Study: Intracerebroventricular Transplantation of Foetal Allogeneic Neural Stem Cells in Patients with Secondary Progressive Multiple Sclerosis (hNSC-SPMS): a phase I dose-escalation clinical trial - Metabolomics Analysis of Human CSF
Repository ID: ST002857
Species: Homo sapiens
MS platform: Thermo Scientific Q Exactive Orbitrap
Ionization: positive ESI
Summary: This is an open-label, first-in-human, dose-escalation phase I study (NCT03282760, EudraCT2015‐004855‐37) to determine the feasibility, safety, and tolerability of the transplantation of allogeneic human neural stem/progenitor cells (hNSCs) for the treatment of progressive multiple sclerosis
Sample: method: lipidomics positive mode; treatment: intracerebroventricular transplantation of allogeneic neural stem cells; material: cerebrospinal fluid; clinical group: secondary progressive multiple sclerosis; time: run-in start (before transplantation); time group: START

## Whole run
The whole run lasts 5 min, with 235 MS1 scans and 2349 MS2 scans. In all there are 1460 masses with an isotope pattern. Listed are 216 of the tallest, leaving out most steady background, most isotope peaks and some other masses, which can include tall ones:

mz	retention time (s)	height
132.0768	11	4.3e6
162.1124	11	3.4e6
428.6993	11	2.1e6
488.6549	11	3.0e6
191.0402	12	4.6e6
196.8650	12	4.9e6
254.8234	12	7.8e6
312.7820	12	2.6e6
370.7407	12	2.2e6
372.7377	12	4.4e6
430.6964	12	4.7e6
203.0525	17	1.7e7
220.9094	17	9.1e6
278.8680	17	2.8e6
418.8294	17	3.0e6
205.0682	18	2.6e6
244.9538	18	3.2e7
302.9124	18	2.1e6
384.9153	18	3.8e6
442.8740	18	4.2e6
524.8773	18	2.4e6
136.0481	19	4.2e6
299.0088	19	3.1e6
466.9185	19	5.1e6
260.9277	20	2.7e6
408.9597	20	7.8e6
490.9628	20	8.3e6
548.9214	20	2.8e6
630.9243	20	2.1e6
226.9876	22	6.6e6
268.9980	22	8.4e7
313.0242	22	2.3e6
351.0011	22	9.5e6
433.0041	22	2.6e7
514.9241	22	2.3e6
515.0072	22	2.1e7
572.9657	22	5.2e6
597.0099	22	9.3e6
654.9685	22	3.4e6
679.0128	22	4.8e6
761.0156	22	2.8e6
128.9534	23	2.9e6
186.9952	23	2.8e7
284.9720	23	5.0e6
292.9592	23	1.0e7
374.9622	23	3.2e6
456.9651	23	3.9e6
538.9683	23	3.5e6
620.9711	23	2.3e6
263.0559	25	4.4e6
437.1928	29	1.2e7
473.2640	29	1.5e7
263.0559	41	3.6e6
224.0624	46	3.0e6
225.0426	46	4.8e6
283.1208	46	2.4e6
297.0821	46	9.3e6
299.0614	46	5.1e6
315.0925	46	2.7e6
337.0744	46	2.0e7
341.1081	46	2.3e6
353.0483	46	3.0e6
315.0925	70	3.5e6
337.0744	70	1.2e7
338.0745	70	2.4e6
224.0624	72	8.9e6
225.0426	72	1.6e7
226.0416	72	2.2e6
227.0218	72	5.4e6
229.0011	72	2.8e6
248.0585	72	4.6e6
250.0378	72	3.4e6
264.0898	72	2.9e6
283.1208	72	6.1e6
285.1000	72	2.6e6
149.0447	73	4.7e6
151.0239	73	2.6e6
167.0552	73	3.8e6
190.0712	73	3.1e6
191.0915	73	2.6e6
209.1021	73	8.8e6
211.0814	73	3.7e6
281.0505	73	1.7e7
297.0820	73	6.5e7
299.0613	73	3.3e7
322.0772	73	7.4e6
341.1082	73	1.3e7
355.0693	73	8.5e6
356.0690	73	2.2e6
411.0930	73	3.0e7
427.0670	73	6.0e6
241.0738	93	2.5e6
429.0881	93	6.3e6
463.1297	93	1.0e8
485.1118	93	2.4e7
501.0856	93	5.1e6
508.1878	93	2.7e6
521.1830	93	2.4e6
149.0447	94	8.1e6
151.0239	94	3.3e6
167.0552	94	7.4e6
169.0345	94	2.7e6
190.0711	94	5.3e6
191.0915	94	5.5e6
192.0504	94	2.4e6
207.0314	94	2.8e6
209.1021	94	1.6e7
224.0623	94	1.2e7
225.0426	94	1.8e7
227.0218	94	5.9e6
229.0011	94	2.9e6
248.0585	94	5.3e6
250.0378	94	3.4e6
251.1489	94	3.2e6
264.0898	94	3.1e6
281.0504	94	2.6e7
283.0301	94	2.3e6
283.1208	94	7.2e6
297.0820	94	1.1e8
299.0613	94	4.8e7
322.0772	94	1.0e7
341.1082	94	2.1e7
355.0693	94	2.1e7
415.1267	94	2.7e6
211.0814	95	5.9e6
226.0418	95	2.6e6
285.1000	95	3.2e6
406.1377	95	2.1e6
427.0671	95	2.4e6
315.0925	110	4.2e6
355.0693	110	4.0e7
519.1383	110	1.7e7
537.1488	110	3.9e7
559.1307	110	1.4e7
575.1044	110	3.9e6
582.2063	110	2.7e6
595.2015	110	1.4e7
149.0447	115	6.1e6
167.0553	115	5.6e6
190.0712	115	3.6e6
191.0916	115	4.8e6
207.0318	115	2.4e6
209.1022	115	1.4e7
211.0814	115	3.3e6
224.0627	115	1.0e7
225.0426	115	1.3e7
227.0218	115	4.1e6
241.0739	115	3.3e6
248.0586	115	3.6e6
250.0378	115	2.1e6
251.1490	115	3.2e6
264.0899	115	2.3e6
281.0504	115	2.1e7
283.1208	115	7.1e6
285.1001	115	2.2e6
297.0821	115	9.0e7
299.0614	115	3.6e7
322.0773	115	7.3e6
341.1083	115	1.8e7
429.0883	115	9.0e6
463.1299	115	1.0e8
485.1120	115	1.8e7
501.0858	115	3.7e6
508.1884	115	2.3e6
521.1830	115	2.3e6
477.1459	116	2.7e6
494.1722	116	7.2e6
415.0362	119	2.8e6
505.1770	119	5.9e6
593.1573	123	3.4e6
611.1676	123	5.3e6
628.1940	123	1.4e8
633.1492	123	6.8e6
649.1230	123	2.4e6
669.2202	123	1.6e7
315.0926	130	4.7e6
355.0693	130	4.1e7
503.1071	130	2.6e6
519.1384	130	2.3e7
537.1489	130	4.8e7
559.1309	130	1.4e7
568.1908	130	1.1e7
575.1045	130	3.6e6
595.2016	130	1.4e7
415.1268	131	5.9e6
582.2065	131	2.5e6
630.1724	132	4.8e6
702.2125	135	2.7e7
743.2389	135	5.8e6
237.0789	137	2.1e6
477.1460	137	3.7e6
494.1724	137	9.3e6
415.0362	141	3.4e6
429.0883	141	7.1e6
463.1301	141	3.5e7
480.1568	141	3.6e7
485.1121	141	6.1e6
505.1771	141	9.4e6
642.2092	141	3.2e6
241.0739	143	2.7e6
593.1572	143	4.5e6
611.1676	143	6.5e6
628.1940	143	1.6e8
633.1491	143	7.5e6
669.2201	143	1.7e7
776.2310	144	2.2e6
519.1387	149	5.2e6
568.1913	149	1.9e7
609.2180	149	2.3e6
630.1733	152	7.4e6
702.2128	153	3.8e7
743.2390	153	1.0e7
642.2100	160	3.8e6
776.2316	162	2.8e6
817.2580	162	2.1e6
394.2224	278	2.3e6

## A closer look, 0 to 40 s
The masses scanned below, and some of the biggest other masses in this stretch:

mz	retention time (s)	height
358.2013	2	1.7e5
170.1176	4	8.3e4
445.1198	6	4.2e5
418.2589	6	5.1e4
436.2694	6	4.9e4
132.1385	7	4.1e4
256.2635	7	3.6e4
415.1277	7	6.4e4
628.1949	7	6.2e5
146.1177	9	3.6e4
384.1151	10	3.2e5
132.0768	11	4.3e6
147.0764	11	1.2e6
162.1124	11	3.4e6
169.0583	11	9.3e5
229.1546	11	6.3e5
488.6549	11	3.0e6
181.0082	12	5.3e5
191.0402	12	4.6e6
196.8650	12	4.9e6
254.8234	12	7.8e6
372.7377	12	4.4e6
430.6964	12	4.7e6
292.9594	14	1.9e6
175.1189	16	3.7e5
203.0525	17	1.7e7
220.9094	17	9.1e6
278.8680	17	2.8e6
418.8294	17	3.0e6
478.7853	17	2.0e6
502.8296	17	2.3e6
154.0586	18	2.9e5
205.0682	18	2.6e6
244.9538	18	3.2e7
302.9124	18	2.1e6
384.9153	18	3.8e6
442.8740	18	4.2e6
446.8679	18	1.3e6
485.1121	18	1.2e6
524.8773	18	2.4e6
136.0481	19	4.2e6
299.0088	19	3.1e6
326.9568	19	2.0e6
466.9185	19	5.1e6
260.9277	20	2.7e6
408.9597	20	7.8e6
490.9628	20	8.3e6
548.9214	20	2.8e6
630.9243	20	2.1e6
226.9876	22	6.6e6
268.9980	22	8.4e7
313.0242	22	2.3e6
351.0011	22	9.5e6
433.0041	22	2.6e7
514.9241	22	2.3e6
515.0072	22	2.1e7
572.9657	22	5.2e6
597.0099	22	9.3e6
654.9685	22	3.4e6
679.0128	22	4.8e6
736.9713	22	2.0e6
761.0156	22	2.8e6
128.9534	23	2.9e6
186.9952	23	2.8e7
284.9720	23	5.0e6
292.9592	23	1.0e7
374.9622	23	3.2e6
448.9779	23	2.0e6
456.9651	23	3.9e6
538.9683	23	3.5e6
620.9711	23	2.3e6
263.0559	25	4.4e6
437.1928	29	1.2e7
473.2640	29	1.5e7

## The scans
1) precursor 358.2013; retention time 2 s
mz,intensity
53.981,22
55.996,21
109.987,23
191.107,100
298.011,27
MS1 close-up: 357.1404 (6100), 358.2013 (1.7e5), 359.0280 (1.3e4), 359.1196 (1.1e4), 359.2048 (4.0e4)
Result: Ion formula C21H28NO4+; adduct and structure open. Confidence 0.95.
Annotated peaks:
  191.107 C12H15O2+
  109.987 C4NO3+

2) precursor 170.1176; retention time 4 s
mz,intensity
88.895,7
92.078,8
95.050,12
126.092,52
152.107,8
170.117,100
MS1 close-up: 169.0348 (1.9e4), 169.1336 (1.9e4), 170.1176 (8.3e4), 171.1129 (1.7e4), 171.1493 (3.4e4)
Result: Ion formula C9H16NO2+; adduct and structure open. Confidence 0.99.
Annotated peaks:
  170.117 precursor
  152.107 C9H14NO+ (loss of H2O)
  126.092 C7H12NO+ (loss of C2H4O)
  95.050 C6H7O+ (loss of C3H9NO)

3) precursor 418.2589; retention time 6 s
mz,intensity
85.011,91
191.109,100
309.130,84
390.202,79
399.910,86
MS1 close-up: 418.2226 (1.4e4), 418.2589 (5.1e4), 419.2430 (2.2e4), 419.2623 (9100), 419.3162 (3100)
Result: Tentative composition C24H36NO5+. This scan alone may not settle the call. Much of the strong signal is not assigned to this ion.

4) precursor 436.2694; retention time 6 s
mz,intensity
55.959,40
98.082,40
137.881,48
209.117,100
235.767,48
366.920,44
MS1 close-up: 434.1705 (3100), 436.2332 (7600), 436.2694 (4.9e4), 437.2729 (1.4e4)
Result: Tentative composition C24H38NO6+. Much of the strong signal is not assigned to this ion.

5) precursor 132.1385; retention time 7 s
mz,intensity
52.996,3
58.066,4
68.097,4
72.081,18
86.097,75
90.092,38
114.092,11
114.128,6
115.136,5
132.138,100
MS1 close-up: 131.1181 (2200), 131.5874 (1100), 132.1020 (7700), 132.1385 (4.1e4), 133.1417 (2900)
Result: Ion C7H18NO+, likely [M+H]+ of C7H17NO; structure open. Confidence 0.79. Likely class: Organonitrogen compounds.
Annotated peaks:
  132.138 precursor
  114.128 C7H16N+ (loss of H2O)
  90.092 C4H12NO+ (loss of C3H6)
  86.097 C5H12N+ (loss of C2H6O)
  72.081 C4H10N+ (loss of C3H8O)
  58.066 C3H8N+ (loss of C4H10O)
Possible structures for C7H17NO [M+H]+ (probability):
  N-methyl-N-propylpropan-1-amine oxide, CCC[N+](C)([O-])CCC (in silico) 0.13
  something else 0.87

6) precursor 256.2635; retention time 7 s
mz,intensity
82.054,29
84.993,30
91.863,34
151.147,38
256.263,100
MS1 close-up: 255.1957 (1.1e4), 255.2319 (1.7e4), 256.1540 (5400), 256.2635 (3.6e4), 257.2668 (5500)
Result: Tentative composition C16H34NO+. Much of the strong signal is not assigned to this ion.

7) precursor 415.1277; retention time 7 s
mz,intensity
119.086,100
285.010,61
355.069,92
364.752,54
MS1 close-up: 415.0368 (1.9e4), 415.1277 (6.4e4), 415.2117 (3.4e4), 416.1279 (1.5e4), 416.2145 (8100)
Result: Reads as siloxane background ion. Confidence 0.95.

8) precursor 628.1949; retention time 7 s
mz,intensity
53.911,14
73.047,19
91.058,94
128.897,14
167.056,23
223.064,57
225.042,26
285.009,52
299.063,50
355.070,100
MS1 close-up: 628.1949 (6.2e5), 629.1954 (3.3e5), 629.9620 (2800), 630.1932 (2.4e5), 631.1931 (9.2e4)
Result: Reads as siloxane background ion. Confidence 0.95.

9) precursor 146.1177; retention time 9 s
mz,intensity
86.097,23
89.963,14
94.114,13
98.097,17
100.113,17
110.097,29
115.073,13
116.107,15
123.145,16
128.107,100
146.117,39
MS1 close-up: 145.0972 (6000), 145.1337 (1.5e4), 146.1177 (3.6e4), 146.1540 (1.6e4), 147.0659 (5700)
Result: Ion formula C7H16NO2+; adduct and structure open. Confidence 1.00.
Annotated peaks:
  146.117 precursor
  128.107 C7H14NO+ (loss of H2O)
  116.107 C6H14NO+ (loss of CH2O)
  110.097 C7H12N+ (loss of 2 H2O)
  100.113 C6H14N+ (loss of CH2O2)
  98.097 C6H12N+ (loss of CH4O2)
  86.097 C5H12N+ (loss of C2H4O2)

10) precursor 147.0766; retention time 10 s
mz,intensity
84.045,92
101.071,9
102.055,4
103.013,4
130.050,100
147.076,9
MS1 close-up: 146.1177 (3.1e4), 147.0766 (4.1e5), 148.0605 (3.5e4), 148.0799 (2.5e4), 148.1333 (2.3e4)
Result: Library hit: Glutamine; C5H10N2O3; [M+H]+; N=C(O)CCC(N)C(=O)O. (Organic acids and derivatives > Carboxylic acids and derivatives).
Annotated peaks:
  147.076 precursor
  130.050 C5H8NO3+ (loss of NH3)
  102.055 C4H8NO2+ (loss of CH3NO)
  101.071 C4H9N2O+ (loss of CH2O2)
  84.045 C4H6NO+ (loss of CH5NO2)

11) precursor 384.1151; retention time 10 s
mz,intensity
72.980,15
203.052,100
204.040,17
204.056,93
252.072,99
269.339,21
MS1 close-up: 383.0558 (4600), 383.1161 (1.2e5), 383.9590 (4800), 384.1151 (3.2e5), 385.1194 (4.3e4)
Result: [M+H]+ of C14H17N5O8; best candidate, uncertain: S-N6-succinyladenosine, O=C(O)CC(Nc1ncnc2c1ncn2C1OC(CO)C(O)C1O)C(=O)O. This scan alone may not settle the call. Confidence 0.57.
Annotated peaks:
  204.040 C9H6N3O3+
  203.052 C3H11N2O8+
Possible structures for C14H17N5O8 [M+H]+ (probability):
  S-N6-succinyladenosine, O=C(O)CC(Nc1ncnc2c1ncn2C1OC(CO)C(O)C1O)C(=O)O 0.57
  something else 0.43

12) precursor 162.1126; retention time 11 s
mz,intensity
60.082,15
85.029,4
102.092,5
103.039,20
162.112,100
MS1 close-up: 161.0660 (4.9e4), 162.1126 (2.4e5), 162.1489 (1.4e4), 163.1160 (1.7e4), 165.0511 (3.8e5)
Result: Ion formula C7H16NO3+; adduct and structure open. Confidence 1.00.
Annotated peaks:
  162.112 precursor
  103.039 C4H7O3+ (loss of C3H9N)
  102.092 C5H12NO+ (loss of C2H4O2)
  85.029 C4H5O2+
  60.082 C3H10N+

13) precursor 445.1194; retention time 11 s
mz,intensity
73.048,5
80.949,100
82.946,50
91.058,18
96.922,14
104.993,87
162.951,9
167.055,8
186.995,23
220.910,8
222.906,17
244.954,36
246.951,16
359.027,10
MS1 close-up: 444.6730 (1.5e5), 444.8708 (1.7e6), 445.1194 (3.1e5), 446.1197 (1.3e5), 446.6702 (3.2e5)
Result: Tentative composition C20H26KN2O5S+. This scan alone may not settle the call. Much of the strong signal is not assigned to this ion. The spectrum may be mixed.

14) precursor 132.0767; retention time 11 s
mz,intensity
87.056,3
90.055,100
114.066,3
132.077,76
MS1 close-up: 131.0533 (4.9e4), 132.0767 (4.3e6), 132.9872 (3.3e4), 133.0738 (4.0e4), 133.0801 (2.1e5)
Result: Likely Creatine, CN(CC(=O)O)C(=N)N (C4H9N3O2, [M+H]+). Confidence 0.85. Likely class: Carboxylic acids and derivatives.
Annotated peaks:
  132.077 precursor
  90.055 C3H8NO2+ (loss of CH2N2)
Possible structures for C4H9N3O2 [M+H]+ (probability):
  Creatine, CN(CC(=O)O)C(=N)N 0.85
  something else 0.15

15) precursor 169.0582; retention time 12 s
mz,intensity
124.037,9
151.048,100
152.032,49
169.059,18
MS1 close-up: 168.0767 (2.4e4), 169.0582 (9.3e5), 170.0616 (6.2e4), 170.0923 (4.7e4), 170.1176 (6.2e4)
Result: Elutes with scan 10, and the two masses fit one molecule, C5H10N2O3, as [M+H]+ there and [M+Na]+ here. Glutamine, NC(=O)CCC(N)C(=O)O; C5H10N2O3, [M+Na]+. No standard was run. Confidence 0.94.
Annotated peaks:
  169.059 precursor
  152.032 C5H7NNaO3+ (loss of NH3)
  151.048 C5H8N2NaO2+ (loss of H2O)
  124.037 C4H7NNaO2+ (loss of CH3NO)
Possible structures for C5H10N2O3 [M+Na]+ (probability):
  Glutamine, NC(=O)CCC(N)C(=O)O 0.94
  something else 0.06

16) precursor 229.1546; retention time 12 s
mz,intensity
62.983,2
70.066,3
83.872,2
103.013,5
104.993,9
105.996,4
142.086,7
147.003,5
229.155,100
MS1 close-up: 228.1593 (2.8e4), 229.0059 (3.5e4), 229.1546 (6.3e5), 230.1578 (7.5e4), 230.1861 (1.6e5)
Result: Ion formula C11H21N2O3+; adduct and structure open. This scan alone may not settle the call.

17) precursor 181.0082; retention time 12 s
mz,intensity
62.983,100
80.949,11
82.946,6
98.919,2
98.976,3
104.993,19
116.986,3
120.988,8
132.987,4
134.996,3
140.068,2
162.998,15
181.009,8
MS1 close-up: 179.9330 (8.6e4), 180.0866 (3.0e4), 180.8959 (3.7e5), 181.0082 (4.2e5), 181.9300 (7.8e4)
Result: Reads as inorganic or metal-containing ion. Confidence 0.80.

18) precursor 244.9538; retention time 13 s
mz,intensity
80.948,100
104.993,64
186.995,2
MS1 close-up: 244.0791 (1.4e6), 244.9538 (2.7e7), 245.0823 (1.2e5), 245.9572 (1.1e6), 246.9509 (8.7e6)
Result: Reads as inorganic or metal-containing ion. Confidence 0.80.

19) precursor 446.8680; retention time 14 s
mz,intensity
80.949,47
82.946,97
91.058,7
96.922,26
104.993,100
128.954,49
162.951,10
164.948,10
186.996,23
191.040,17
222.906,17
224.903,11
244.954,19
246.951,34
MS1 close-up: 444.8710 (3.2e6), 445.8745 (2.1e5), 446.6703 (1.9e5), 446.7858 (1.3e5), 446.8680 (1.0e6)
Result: Reads as inorganic or metal-containing ion. Confidence 0.80.

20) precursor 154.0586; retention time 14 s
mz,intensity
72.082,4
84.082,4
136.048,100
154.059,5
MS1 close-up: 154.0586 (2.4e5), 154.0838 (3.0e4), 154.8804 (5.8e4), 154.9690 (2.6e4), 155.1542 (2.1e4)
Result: Ion C4H9N3NaO2+, likely [M+Na]+ of C4H9N3O2; structure open. Confidence 0.86. Likely class: Carboxylic acids and derivatives.
Annotated peaks:
  154.059 precursor
  136.048 C4H7N3NaO+ (loss of H2O)
Possible structures for C4H9N3O2 [M+Na]+ (probability):
  Creatine, CN(CC(=O)O)C(=N)N 0.30
  2-carbamimidamidopropanoic acid, CC(NC(=N)N)C(=O)O 0.08
  something else 0.62

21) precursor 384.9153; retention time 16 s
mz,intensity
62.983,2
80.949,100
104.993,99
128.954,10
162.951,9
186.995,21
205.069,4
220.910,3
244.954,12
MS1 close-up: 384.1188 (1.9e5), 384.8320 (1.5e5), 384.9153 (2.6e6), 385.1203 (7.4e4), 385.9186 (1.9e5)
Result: Probably not a sample metabolite as such: salt cluster ion, C6H9O6Cl2Na6+. Confidence 0.96.

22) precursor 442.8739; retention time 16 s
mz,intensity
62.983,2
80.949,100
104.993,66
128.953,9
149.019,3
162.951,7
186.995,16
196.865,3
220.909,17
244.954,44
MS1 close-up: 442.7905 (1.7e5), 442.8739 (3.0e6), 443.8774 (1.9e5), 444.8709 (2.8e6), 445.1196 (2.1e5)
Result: Reads as inorganic or metal-containing ion. Confidence 0.80.

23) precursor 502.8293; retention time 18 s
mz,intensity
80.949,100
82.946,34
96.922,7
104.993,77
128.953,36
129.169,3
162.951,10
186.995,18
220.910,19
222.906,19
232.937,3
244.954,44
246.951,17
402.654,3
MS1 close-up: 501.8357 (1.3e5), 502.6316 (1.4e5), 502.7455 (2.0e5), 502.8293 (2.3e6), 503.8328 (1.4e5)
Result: Reads as inorganic or metal-containing ion. Confidence 0.80.

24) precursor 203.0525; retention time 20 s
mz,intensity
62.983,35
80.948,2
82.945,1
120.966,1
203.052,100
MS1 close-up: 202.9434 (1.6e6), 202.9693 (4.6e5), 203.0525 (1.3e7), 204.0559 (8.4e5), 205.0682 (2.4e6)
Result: Reads as inorganic or metal-containing ion. Confidence 0.80.

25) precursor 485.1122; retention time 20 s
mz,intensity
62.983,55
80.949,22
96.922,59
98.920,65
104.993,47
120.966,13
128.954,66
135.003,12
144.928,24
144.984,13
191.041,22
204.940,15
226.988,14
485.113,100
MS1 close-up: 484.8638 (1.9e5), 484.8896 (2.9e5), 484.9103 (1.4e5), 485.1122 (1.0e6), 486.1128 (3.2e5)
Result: Tentative composition C23H21F3N2NaO3S+. Another ion of the same compound would help confirm this. Much of the strong signal is not assigned to this ion.

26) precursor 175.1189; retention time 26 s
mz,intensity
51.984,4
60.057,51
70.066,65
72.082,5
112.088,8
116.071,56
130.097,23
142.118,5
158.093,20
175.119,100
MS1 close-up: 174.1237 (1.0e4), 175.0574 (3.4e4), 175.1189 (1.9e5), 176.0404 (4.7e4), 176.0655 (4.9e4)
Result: C6H14N4O2, seen as [M+H]+. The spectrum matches Arginine, C(CCC(N)C(=O)O)NC(=N)N (MSI level 2). Belongs to Carboxylic acids and derivatives.
Annotated peaks:
  175.119 precursor
  158.093 C6H12N3O2+ (loss of NH3)
  130.097 C5H12N3O+ (loss of CH3NO)
  116.071 C5H10NO2+ from *CCCC(N)C(=O)O
  112.088 C5H10N3+ (loss of CH5NO2)
  72.082 C4H10N+
  70.066 C4H8N+

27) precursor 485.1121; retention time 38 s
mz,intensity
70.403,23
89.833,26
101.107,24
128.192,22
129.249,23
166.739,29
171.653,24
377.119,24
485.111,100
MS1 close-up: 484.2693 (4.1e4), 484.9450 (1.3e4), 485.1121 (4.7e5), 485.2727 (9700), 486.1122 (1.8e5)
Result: Ion formula C23H21F3N2NaO3S+; adduct and structure open. Another ion of the same compound would help confirm this.

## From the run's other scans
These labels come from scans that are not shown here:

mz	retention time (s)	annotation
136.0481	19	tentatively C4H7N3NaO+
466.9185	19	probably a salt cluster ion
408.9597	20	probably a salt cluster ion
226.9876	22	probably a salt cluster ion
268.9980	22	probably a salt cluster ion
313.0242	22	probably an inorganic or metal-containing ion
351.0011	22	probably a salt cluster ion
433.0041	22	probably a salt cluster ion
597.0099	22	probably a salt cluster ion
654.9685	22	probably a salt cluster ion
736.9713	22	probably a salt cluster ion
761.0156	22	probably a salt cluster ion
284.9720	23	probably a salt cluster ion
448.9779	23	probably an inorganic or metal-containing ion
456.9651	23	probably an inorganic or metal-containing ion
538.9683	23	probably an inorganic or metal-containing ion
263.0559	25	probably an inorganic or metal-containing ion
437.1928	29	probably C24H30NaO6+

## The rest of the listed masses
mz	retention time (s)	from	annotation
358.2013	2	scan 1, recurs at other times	C21H28NO4+ (perhaps background, or a peak's tail)
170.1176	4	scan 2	C9H16NO2+
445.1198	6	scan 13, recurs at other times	tentatively C20H26KN2O5S+ (the spectrum may be mixed) (perhaps background, or a peak's tail)
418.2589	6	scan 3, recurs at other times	tentatively C24H36NO5+ (the spectrum may be mixed) (perhaps background, or a peak's tail)
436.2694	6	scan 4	tentatively C24H38NO6+ (the spectrum may be mixed)
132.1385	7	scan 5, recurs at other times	probably C7H17NO [M+H]+ (perhaps background, or a peak's tail)
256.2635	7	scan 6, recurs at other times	tentatively C16H34NO+ (the spectrum may be mixed) (perhaps background, or a peak's tail)
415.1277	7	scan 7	probably a siloxane background ion
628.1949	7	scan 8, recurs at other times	probably a siloxane background ion (perhaps background, or a peak's tail)
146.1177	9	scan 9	C7H16NO2+
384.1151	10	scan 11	tentatively S-N6-succinyladenosine, C14H17N5O8 [M+H]+
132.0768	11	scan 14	likely Creatine, C4H9N3O2 [M+H]+
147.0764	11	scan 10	putatively Glutamine, C5H10N2O3 [M+H]+
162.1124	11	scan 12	C7H16NO3+
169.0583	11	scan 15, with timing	probably [M+Na]+ of the molecule that gives 147.0764 (putatively Glutamine)
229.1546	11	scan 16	probably C11H21N2O3+
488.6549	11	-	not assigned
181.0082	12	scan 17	probably an inorganic or metal-containing ion
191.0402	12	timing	probably [M+2Na-H]+ of the molecule that gives 147.0764 (putatively Glutamine)
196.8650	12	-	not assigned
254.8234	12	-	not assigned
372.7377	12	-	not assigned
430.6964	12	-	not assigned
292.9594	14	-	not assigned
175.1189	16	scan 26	putatively Arginine, C6H14N4O2 [M+H]+
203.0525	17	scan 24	probably an inorganic or metal-containing ion
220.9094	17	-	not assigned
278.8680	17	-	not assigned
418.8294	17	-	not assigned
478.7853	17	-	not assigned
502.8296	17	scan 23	probably an inorganic or metal-containing ion
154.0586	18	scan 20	probably C4H9N3O2 [M+Na]+
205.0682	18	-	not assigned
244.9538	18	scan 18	probably an inorganic or metal-containing ion
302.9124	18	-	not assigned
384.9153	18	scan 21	probably a salt cluster ion
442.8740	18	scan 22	probably an inorganic or metal-containing ion
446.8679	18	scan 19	probably an inorganic or metal-containing ion
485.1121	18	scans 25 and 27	tentatively C23H21F3N2NaO3S+ (the spectrum may be mixed)
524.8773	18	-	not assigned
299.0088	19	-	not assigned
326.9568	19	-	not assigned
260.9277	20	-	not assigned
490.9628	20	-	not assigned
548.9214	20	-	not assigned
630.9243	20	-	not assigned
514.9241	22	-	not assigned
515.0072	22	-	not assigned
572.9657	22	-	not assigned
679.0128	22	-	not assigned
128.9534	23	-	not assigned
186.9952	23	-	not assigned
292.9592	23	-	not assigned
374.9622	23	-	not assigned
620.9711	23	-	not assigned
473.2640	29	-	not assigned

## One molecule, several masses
- At 11 s, 3 masses probably come from one molecule, putatively Glutamine (C5H10N2O3): 147.0764 [M+H]+, 169.0583 [M+Na]+ and 191.0402 [M+2Na-H]+.